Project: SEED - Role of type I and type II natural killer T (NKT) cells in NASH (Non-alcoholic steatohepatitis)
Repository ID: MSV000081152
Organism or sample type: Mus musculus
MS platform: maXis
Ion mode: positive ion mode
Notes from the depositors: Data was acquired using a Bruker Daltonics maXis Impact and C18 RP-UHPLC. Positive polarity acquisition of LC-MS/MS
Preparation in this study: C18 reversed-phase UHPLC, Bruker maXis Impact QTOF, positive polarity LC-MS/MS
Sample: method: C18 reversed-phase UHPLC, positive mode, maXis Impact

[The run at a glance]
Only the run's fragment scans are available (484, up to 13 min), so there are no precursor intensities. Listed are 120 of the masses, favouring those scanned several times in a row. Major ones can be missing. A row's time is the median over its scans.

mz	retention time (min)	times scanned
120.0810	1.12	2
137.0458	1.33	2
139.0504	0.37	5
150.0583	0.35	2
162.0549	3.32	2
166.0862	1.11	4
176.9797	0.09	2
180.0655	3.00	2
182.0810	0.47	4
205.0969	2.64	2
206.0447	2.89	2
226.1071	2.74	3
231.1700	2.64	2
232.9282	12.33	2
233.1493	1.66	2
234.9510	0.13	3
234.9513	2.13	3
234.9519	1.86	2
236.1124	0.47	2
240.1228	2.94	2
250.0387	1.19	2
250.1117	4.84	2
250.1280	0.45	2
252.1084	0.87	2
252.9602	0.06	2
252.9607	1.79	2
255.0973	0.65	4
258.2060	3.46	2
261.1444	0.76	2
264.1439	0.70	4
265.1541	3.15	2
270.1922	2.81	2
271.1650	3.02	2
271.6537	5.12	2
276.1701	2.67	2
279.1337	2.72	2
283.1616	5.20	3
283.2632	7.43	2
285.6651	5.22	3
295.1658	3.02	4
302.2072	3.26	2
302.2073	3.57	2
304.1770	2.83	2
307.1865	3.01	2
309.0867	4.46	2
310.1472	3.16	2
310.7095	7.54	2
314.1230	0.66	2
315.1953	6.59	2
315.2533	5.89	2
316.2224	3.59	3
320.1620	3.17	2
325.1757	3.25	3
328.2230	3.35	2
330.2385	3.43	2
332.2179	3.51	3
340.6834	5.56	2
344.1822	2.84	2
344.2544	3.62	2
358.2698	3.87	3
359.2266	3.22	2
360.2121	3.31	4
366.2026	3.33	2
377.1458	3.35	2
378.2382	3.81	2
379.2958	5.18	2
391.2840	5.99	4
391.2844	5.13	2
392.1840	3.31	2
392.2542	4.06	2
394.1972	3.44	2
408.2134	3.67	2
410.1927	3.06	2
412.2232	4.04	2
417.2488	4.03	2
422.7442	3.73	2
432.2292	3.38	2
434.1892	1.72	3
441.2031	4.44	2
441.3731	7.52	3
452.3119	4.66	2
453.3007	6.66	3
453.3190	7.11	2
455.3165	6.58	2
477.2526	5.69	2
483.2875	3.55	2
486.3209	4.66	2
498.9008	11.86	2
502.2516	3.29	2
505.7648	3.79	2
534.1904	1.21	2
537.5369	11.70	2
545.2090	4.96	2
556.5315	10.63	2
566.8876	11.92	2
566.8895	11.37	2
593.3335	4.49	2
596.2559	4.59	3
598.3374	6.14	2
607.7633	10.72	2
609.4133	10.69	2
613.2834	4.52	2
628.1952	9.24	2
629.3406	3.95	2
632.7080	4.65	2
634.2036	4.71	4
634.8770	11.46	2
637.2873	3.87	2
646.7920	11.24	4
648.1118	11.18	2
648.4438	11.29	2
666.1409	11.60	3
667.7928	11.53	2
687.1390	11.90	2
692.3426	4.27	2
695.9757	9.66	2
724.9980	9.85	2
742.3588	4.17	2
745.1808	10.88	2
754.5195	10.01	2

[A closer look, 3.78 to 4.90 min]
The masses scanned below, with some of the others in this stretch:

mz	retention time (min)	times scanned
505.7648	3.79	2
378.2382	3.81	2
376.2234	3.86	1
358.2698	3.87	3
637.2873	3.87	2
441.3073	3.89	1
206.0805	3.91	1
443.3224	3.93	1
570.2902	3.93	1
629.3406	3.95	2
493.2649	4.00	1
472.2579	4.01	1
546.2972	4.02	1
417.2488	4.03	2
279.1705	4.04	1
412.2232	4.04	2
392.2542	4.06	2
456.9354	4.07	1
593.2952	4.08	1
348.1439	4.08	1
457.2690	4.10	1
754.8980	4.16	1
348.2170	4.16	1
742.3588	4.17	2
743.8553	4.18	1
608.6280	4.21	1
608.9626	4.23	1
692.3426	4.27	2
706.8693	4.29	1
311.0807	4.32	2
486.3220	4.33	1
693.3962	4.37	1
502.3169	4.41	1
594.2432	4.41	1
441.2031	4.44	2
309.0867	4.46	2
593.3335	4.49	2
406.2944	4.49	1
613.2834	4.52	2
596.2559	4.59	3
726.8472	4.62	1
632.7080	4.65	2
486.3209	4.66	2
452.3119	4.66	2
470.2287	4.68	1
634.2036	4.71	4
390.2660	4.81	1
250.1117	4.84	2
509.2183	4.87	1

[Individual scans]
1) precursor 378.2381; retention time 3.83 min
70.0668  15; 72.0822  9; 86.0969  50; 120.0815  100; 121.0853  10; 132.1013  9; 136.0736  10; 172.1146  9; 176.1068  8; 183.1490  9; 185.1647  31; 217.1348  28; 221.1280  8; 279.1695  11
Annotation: Tentatively Val-Leu-Phe, CC(C)CC(NC(=O)C(N)C(C)C)C(=O)NC(Cc1ccccc1)C(=O)O or a related isomer (C20H31N3O4, [M+H]+). Likely class: Polypeptides.
Peak formulas, by exact mass: 86.0969 C5H12N+; 132.1013 C6H14NO2+; 176.1068 C11H14NO+; 183.1490 C10H19N2O+ (C10H13NO3 lost); 185.1647 C10H21N2O+ (C10H11NO3 lost); 217.1348 C13H17N2O+ (C7H15NO3 lost); 221.1280 C12H17N2O2+ (C8H15NO2 lost); 279.1695 C15H23N2O3+ (C5H9NO lost)

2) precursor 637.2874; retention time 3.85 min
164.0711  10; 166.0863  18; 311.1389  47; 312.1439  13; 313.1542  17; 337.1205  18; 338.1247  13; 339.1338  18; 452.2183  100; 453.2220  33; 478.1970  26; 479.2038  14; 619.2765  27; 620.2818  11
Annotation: C33H41N4O9+; most likely C33H40N4O9 as [M+H]+. No structure assigned.
Structure candidates for C33H40N4O9 [M+H]+, most likely first: CC1=C(CCC(=O)O)C(=Cc2[nH]c(CC3NC(=O)C(C(O)CO)=C3C)c(C)c2CCC(=O)O)N=C1C=C1NC(=O)C(C)=C1CCO (in silico): 0.06; Cc1c(C=O)[nH]c(Cc2[nH]c3c(c2C)C(=O)C(C(=O)O)C3c2[nH]c(CC3NC(=O)C(CO)C3C)c(C)c2CCC(=O)O)c1CCO (in silico): 0.04; none of these: 0.90
Peak formulas, by exact mass: 164.0711 C9H10NO2+; 166.0863 C9H12NO2+; 311.1389 C18H19N2O3+; 313.1542 C18H21N2O3+; 337.1205 C22H15N3O+•; 338.1247 C16H20NO7+; 339.1338 C19H19N2O4+; 452.2183 C25H30N3O5+ (C8H11NO4 lost); 478.1970 C26H28N3O6+ (C7H13NO3 lost); 479.2038 C23H31N2O9+ (C10H10N2 lost); 619.2765 C33H39N4O8+ (H2O lost)

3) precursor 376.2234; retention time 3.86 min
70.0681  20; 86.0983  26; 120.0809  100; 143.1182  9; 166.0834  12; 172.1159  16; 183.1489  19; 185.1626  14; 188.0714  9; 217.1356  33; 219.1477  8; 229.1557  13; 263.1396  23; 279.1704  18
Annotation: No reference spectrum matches. No confident formula. Small ions: 143.1182 C7H15N2O+.

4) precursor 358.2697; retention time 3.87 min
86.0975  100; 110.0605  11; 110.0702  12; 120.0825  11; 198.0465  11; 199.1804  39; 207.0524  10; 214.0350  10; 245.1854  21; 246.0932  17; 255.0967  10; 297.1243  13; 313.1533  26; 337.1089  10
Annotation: Tentative composition C18H36N3O4+.
Structure candidates for C18H35N3O4 [M+H]+, most likely first: Leu-leu-leu, CC(C)CC(N)C(=O)NC(CC(C)C)C(=O)NC(CC(C)C)C(=O)O: 0.23; Ile-Ile-Ile, CCC(C)C(N)C(=O)NC(C(=O)NC(C(=O)O)C(C)CC)C(C)CC: 0.10; Ile-Leu-Leu, CCC(C)C(N)C(=O)NC(CC(C)C)C(=O)NC(CC(C)C)C(=O)O: 0.03; Ile-Ile-Leu, CCC(C)C(N)C(=O)NC(C(=O)NC(CC(C)C)C(=O)O)C(C)CC: 0.03; none of these: 0.61
Peak formulas, by exact mass: 86.0975 C5H12N+; 110.0605 C6H8NO+; 199.1804 C11H23N2O+ (C7H13NO3 lost); 245.1854 C12H25N2O3+ (C6H11NO lost)

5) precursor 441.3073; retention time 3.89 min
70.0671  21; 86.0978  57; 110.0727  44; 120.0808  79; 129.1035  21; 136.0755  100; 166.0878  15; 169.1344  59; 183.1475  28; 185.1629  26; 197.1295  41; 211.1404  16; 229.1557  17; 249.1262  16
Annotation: Tentative composition C22H41N4O5+.
Peak formulas, by exact mass: 136.0755 C8H10NO+; 169.1344 C9H17N2O+; 197.1295 C10H17N2O2+; 211.1404 C6H19N4O4+; 229.1557 C11H21N2O3+

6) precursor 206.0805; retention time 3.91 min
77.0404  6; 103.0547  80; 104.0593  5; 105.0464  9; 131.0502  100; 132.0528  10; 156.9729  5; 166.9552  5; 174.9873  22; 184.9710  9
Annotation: Tentative composition C11H12NO3+. A better scan would help confirm this.
Peak formulas, by exact mass: 103.0547 C8H7+ (C3H5NO3 lost); 131.0502 C9H7O+ (C2H5NO2 lost)

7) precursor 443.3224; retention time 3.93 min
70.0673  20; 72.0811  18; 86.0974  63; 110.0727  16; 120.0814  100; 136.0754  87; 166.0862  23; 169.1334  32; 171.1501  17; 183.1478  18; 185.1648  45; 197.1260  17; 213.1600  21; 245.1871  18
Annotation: Tentative composition C22H43N4O5+.
Peak formulas, by exact mass: 72.0811 C4H10N+; 86.0974 C5H12N+; 136.0754 C8H10NO+; 166.0862 C9H12NO2+; 169.1334 C9H17N2O+; 171.1501 C9H19N2O+; 185.1648 C10H21N2O+; 213.1600 C11H21N2O2+; 245.1871 C12H25N2O3+ (C10H18N2O2 lost)

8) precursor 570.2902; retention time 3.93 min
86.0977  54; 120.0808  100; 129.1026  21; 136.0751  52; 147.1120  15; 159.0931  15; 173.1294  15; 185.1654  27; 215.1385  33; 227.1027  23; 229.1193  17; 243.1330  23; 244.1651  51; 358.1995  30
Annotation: Tentative composition C29H40N5O7+. This spectrum alone may not be enough to confirm it.
Peak formulas, by exact mass: 129.1026 C6H13N2O+; 136.0751 C8H10NO+; 173.1294 C8H17N2O2+; 185.1654 C10H21N2O+; 215.1385 C10H19N2O3+; 227.1027 C10H15N2O4+; 229.1193 C10H17N2O4+; 243.1330 C9H17N5O3+•; 244.1651 C11H22N3O3+

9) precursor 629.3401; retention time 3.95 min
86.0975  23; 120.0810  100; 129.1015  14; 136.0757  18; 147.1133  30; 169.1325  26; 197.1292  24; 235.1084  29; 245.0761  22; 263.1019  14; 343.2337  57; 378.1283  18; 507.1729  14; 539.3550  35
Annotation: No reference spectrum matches. No confident formula. Small ions: 147.1133 C6H15N2O2+, 136.0757 C8H10NO+.

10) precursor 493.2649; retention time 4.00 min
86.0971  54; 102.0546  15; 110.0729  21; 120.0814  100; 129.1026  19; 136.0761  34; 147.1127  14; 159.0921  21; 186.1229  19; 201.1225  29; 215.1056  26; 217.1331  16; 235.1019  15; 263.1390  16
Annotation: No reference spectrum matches. No confident formula. Small ions: 159.0921 C10H11N2+, 147.1127 C6H15N2O2+, 136.0761 C8H10NO+, 129.1026 C6H13N2O+, 102.0546 C4H8NO2+, 86.0971 C5H12N+.

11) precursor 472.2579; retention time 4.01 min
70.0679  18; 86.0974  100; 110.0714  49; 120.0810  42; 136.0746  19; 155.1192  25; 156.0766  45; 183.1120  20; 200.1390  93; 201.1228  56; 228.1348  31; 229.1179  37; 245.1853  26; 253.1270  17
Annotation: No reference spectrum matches. No confident formula. Small ions: 156.0766 C6H10N3O2+, 110.0714 C5H8N3+.

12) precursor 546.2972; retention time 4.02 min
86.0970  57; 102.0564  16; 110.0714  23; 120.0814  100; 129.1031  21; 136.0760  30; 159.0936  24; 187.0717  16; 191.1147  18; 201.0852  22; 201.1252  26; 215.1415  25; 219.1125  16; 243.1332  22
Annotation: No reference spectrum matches. No confident formula. Small ions: 136.0760 C8H10NO+, 129.1031 C6H13N2O+, 110.0714 C5H8N3+, 86.0970 C5H12N+.

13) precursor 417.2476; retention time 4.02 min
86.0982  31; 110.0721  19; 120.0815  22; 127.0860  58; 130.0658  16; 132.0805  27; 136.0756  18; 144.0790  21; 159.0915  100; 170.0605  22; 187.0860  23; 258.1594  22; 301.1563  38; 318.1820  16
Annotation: C22H33N4O4+; most likely C22H32N4O4 as [M+H]+. No structure assigned. Likely class: Polypeptides.
Structure candidates for C22H32N4O4 [M+H]+, most likely first: CC(C)CC(NC(=O)C(Cc1c[nH]c2ccccc12)NC(=O)C(N)C(C)C)C(=O)O: 0.08; CCC(C)C(NC(=O)C(Cc1c[nH]c2ccccc12)NC(=O)C(N)C(C)C)C(=O)O: 0.05; none of these: 0.87
Peak formulas, by exact mass: 110.0721 C5H8N3+; 127.0860 C6H11N2O+; 130.0658 C9H8N+; 132.0805 C9H10N+; 136.0756 C8H10NO+; 159.0915 C10H11N2+; 170.0605 C11H8NO+; 187.0860 C11H11N2O+; 258.1594 C15H20N3O+ (C7H13NO3 lost); 301.1563 C17H21N2O3+ (C5H12N2O lost); 318.1820 C17H24N3O3+ (C5H9NO lost)

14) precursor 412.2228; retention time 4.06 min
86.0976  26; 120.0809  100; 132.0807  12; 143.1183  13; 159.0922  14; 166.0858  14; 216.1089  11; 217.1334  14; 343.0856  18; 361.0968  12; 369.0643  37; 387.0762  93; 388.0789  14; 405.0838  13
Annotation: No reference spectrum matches. No confident formula. Small ions: 159.0922 C10H11N2+, 143.1183 C7H15N2O+, 132.0807 C9H10N+.

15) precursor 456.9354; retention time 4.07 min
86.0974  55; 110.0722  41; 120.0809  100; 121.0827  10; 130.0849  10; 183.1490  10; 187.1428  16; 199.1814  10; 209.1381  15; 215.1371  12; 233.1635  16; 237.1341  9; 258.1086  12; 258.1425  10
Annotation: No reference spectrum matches. No confident formula.

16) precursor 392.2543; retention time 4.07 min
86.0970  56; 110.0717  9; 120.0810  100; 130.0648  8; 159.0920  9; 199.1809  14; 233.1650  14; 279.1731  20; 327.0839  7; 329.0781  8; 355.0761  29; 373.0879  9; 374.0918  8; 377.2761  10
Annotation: C21H34N3O4+; most likely C21H33N3O4 as [M+H]+. No structure assigned.
Structure candidates for C21H33N3O4 [M+H]+, most likely first: Leu-Leu-Phe, CC(C)CC(N)C(=O)NC(CC(C)C)C(=O)NC(Cc1ccccc1)C(=O)O: 0.23; Ile-Leu-Phe, CCC(C)C(N)C(=O)NC(CC(C)C)C(=O)NC(Cc1ccccc1)C(=O)O: 0.04; Leu-Ile-Phe, CCC(C)C(NC(=O)C(N)CC(C)C)C(=O)NC(Cc1ccccc1)C(=O)O: 0.03; none of these: 0.70
Peak formulas, by exact mass: 86.0970 C5H12N+; 110.0717 C5H8N3+; 130.0648 C9H8N+; 159.0920 C10H11N2+; 199.1809 C11H23N2O+ (C10H11NO3 lost); 233.1650 C14H21N2O+ (C7H13NO3 lost); 279.1731 C18H21N3+•

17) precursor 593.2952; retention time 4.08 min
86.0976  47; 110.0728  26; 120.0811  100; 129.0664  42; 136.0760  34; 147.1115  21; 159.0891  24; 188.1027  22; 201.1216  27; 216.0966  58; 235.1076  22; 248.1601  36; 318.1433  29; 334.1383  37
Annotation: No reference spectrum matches. No confident formula. Small ions: 136.0760 C8H10NO+, 129.0664 C5H9N2O2+.

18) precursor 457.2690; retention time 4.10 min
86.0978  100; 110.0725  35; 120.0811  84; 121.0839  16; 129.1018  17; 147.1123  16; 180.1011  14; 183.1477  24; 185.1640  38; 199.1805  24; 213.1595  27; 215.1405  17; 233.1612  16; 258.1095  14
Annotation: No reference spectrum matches. No confident formula. Small ions: 147.1123 C6H15N2O2+.

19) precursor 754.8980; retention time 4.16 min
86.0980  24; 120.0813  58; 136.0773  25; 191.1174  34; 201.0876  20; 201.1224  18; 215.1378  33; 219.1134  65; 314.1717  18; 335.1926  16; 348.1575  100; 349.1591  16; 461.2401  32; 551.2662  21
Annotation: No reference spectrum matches. No confident formula.

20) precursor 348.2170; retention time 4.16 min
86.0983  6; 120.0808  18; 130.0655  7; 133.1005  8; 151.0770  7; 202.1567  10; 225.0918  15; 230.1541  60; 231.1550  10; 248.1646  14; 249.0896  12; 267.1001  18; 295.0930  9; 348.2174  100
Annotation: C20H30NO4+; most likely C20H29NO4 as [M+H]+. No structure assigned.
Peak formulas, by exact mass: 130.0655 C9H8N+; 133.1005 C10H13+; 230.1541 C15H20NO+ (C5H10O3 lost); 248.1646 C15H22NO2+ (C5H8O2 lost); 348.2174 C20H30NO4+ (precursor)

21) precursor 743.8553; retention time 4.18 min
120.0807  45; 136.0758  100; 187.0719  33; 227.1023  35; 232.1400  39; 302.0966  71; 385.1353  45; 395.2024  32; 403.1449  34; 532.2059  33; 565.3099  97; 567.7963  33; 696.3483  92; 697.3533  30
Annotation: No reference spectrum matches. No confident formula. Small ions: 136.0758 C8H10NO+.

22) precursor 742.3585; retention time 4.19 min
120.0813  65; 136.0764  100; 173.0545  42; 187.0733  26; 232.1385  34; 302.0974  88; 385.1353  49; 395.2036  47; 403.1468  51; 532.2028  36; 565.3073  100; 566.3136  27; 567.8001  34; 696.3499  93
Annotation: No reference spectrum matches. No confident formula. Small ions: 136.0764 C8H10NO+.

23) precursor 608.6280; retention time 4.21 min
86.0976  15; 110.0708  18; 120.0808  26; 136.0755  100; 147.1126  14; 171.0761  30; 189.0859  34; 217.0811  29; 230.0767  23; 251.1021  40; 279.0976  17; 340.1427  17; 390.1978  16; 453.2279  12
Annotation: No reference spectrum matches. No confident formula. Small ions: 171.0761 C7H11N2O3+, 147.1126 C6H15N2O2+, 110.0708 C5H8N3+.

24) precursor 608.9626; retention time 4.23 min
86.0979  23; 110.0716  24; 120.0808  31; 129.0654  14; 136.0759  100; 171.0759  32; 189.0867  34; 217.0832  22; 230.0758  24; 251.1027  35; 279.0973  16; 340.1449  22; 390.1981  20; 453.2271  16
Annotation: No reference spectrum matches. No confident formula. Small ions: 171.0759 C7H11N2O3+, 136.0759 C8H10NO+, 129.0654 C5H9N2O2+, 110.0716 C5H8N3+.

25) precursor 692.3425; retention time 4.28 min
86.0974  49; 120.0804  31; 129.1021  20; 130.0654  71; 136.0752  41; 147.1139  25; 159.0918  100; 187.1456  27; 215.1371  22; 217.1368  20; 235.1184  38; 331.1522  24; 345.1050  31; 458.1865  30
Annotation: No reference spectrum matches. No confident formula. Small ions: 159.0918 C10H11N2+, 130.0654 C9H8N+.

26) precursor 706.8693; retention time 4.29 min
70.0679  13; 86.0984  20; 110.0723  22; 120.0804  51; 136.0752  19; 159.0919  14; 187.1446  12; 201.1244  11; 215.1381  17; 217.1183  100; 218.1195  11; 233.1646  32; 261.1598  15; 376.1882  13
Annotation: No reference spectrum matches. No confident formula. Small ions: 159.0919 C10H11N2+.

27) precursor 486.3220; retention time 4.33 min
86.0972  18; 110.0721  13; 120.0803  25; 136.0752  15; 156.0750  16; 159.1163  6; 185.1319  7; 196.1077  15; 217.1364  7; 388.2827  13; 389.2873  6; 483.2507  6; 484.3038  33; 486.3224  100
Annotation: Tentative composition C29H44NO5+.

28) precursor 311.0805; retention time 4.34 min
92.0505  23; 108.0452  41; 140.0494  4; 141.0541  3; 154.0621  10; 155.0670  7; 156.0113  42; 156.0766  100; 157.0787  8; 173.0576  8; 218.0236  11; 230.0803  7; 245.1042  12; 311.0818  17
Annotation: [M+H]+, C12H14N4O4S, COc1cc(NS(=O)(=O)c2ccc(N)cc2)nc(OC)n1, Sulfadimethoxine [level 2] The spectrum does not separate it from Sulfadoxine (COc1ncnc(NS(=O)(=O)c2ccc(N)cc2)c1OC). Belongs to Benzene and substituted derivatives.
Peak formulas, by exact mass: 92.0505 C6H6N+; 108.0452 C6H6NO+; 141.0541 C7H9O3+ (C5H6N4OS lost); 154.0621 C6H8N3O2+ (C6H7NO2S lost); 156.0113 C6H6NO2S+ (C6H9N3O2 lost); 156.0766 C6H10N3O2+ (C6H5NO2S lost); 218.0236 C6H8N3O4S+ (C6H7N lost); 245.1042 C12H13N4O2+ (H2O2S lost); 311.0818 C12H15N4O4S+ (precursor)

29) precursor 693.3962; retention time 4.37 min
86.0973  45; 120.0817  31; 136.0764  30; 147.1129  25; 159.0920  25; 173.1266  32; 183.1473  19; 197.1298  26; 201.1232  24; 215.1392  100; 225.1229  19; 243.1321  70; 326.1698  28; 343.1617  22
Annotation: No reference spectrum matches. No confident formula. Small ions: 159.0920 C10H11N2+, 147.1129 C6H15N2O2+, 136.0764 C8H10NO+, 86.0973 C5H12N+.

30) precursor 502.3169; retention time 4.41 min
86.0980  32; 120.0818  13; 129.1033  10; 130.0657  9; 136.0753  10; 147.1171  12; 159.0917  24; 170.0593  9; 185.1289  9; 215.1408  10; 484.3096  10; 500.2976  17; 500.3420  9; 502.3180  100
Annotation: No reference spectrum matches. No confident formula. Small ions: 159.0917 C10H11N2+, 147.1171 C11H15+, 130.0657 C9H8N+.

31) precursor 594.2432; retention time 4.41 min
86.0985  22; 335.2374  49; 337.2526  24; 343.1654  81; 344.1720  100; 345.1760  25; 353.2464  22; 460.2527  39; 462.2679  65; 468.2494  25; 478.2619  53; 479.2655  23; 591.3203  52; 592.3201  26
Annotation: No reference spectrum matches. No confident formula.

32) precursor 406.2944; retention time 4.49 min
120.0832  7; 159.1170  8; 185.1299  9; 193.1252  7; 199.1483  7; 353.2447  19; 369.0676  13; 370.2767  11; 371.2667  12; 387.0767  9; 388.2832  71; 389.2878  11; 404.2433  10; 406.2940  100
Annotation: Tentative composition C24H40NO4+.

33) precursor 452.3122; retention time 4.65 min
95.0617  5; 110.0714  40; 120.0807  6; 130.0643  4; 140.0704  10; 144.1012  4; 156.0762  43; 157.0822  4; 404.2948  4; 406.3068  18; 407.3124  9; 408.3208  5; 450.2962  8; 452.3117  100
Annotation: C24H42N3O5+; most likely C24H41N3O5 as [M+H]+. No structure assigned. Likely class: Carboxylic acids and derivatives.
Structure candidates for C24H41N3O5 [M+H]+, most likely first: O=C(O)CCCCCCCCCCCCCCCCC(=O)NC(Cc1cnc[nH]1)C(=O)O (in silico): 0.12; O=C(CCCCCCCC1OC1CCCCCCCCO)NC(Cc1cnc[nH]1)C(=O)O (in silico): 0.04; none of these: 0.84
Peak formulas, by exact mass: 110.0714 C5H8N3+; 130.0643 C9H8N+; 140.0704 C7H10NO2+; 144.1012 C7H14NO2+; 156.0762 C6H10N3O2+; 406.3068 C23H40N3O3+ (CH2O2 lost); 408.3208 C23H42N3O3+ (CO2 lost); 452.3117 C24H42N3O5+ (precursor)

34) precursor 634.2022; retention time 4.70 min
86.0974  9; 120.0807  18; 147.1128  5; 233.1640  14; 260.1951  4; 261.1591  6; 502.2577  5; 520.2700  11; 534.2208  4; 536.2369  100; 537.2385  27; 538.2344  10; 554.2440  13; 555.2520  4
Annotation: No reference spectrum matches. No confident formula. Small ions: 147.1128 C6H15N2O2+.

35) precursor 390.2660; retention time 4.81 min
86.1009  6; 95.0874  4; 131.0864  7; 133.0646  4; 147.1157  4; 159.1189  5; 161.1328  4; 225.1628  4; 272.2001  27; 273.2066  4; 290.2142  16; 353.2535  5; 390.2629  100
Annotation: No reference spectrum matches. Ranked ion formulas (unconfirmed): C20H40NO4S+, score 0.22. Small ions: 161.1328 C12H17+, 131.0864 C10H11+.

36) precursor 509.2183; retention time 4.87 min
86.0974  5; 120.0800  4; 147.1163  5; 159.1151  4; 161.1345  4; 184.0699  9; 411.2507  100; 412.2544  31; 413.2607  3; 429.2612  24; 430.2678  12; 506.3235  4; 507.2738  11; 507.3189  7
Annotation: Tentative composition C24H38NaO8S+. This spectrum alone may not be enough to confirm it.
Structure candidates for C24H38O8S [M+Na]+, most likely first: CC(CCC(=O)O)C1CCC2C3C(O)CC4CC(OS(=O)(=O)O)CCC4(C)C3CC(=O)C12C (in silico): 0.07; CC(CCC(=O)O)C1CCC2C3C(OS(=O)(=O)O)CC4CC(=O)CCC4(C)C3CC(O)C12C: 0.07; none of these: 0.86
Peak formulas, by exact mass: 147.1163 C11H15+; 411.2507 C24H36NaO4+ (H2O4S lost); 429.2612 C24H38NaO5+ (SO3 lost)

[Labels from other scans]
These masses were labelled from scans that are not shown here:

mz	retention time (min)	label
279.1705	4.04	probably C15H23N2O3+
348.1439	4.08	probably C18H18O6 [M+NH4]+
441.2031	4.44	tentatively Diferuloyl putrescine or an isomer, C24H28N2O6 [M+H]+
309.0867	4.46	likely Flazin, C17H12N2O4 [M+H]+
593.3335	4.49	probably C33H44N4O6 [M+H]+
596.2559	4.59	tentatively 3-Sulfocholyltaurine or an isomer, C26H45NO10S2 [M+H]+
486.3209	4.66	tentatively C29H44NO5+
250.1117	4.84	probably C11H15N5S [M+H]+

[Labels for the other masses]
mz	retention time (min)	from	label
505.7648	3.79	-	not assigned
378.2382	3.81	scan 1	tentatively Val-Leu-Phe or an isomer, C20H31N3O4 [M+H]+
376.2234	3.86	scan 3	not assigned
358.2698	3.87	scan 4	tentatively C18H36N3O4+
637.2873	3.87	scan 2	probably C33H40N4O9 [M+H]+
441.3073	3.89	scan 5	tentatively C22H41N4O5+
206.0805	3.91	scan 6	tentatively C11H12NO3+
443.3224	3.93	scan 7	tentatively C22H43N4O5+
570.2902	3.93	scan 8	tentatively C29H40N5O7+
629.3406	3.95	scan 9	not assigned
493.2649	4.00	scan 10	not assigned
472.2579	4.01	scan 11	not assigned
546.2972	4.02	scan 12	not assigned
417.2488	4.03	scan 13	probably C22H32N4O4 [M+H]+
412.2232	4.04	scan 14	not assigned
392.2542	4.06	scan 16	probably C21H33N3O4 [M+H]+
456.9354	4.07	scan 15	not assigned
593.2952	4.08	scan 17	not assigned
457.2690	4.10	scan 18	not assigned
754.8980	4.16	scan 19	not assigned
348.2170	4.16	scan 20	probably C20H29NO4 [M+H]+
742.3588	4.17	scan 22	not assigned
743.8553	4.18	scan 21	not assigned
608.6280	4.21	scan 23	not assigned
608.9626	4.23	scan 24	not assigned
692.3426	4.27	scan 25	not assigned
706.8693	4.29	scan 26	not assigned
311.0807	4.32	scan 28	putatively Sulfadimethoxine or an isomer, C12H14N4O4S [M+H]+, often an added standard
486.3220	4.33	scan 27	tentatively C29H44NO5+
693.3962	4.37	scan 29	not assigned
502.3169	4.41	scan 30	not assigned
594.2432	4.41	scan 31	not assigned
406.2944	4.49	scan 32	tentatively C24H40NO4+
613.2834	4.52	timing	probably [M+NH4]+ of the molecule that gives 596.2559 (tentatively 3-Sulfocholyltaurine or an isomer)
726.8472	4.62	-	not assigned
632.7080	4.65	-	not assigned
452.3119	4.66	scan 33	probably C24H41N3O5 [M+H]+
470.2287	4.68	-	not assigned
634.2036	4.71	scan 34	not assigned
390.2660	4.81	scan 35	not assigned
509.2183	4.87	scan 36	tentatively C24H38NaO8S+

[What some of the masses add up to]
- At 4.59 min, 2 masses probably come from one molecule, tentatively 3-Sulfocholyltaurine or an isomer (C26H45NO10S2): 596.2559 [M+H]+ and 613.2834 [M+NH4]+.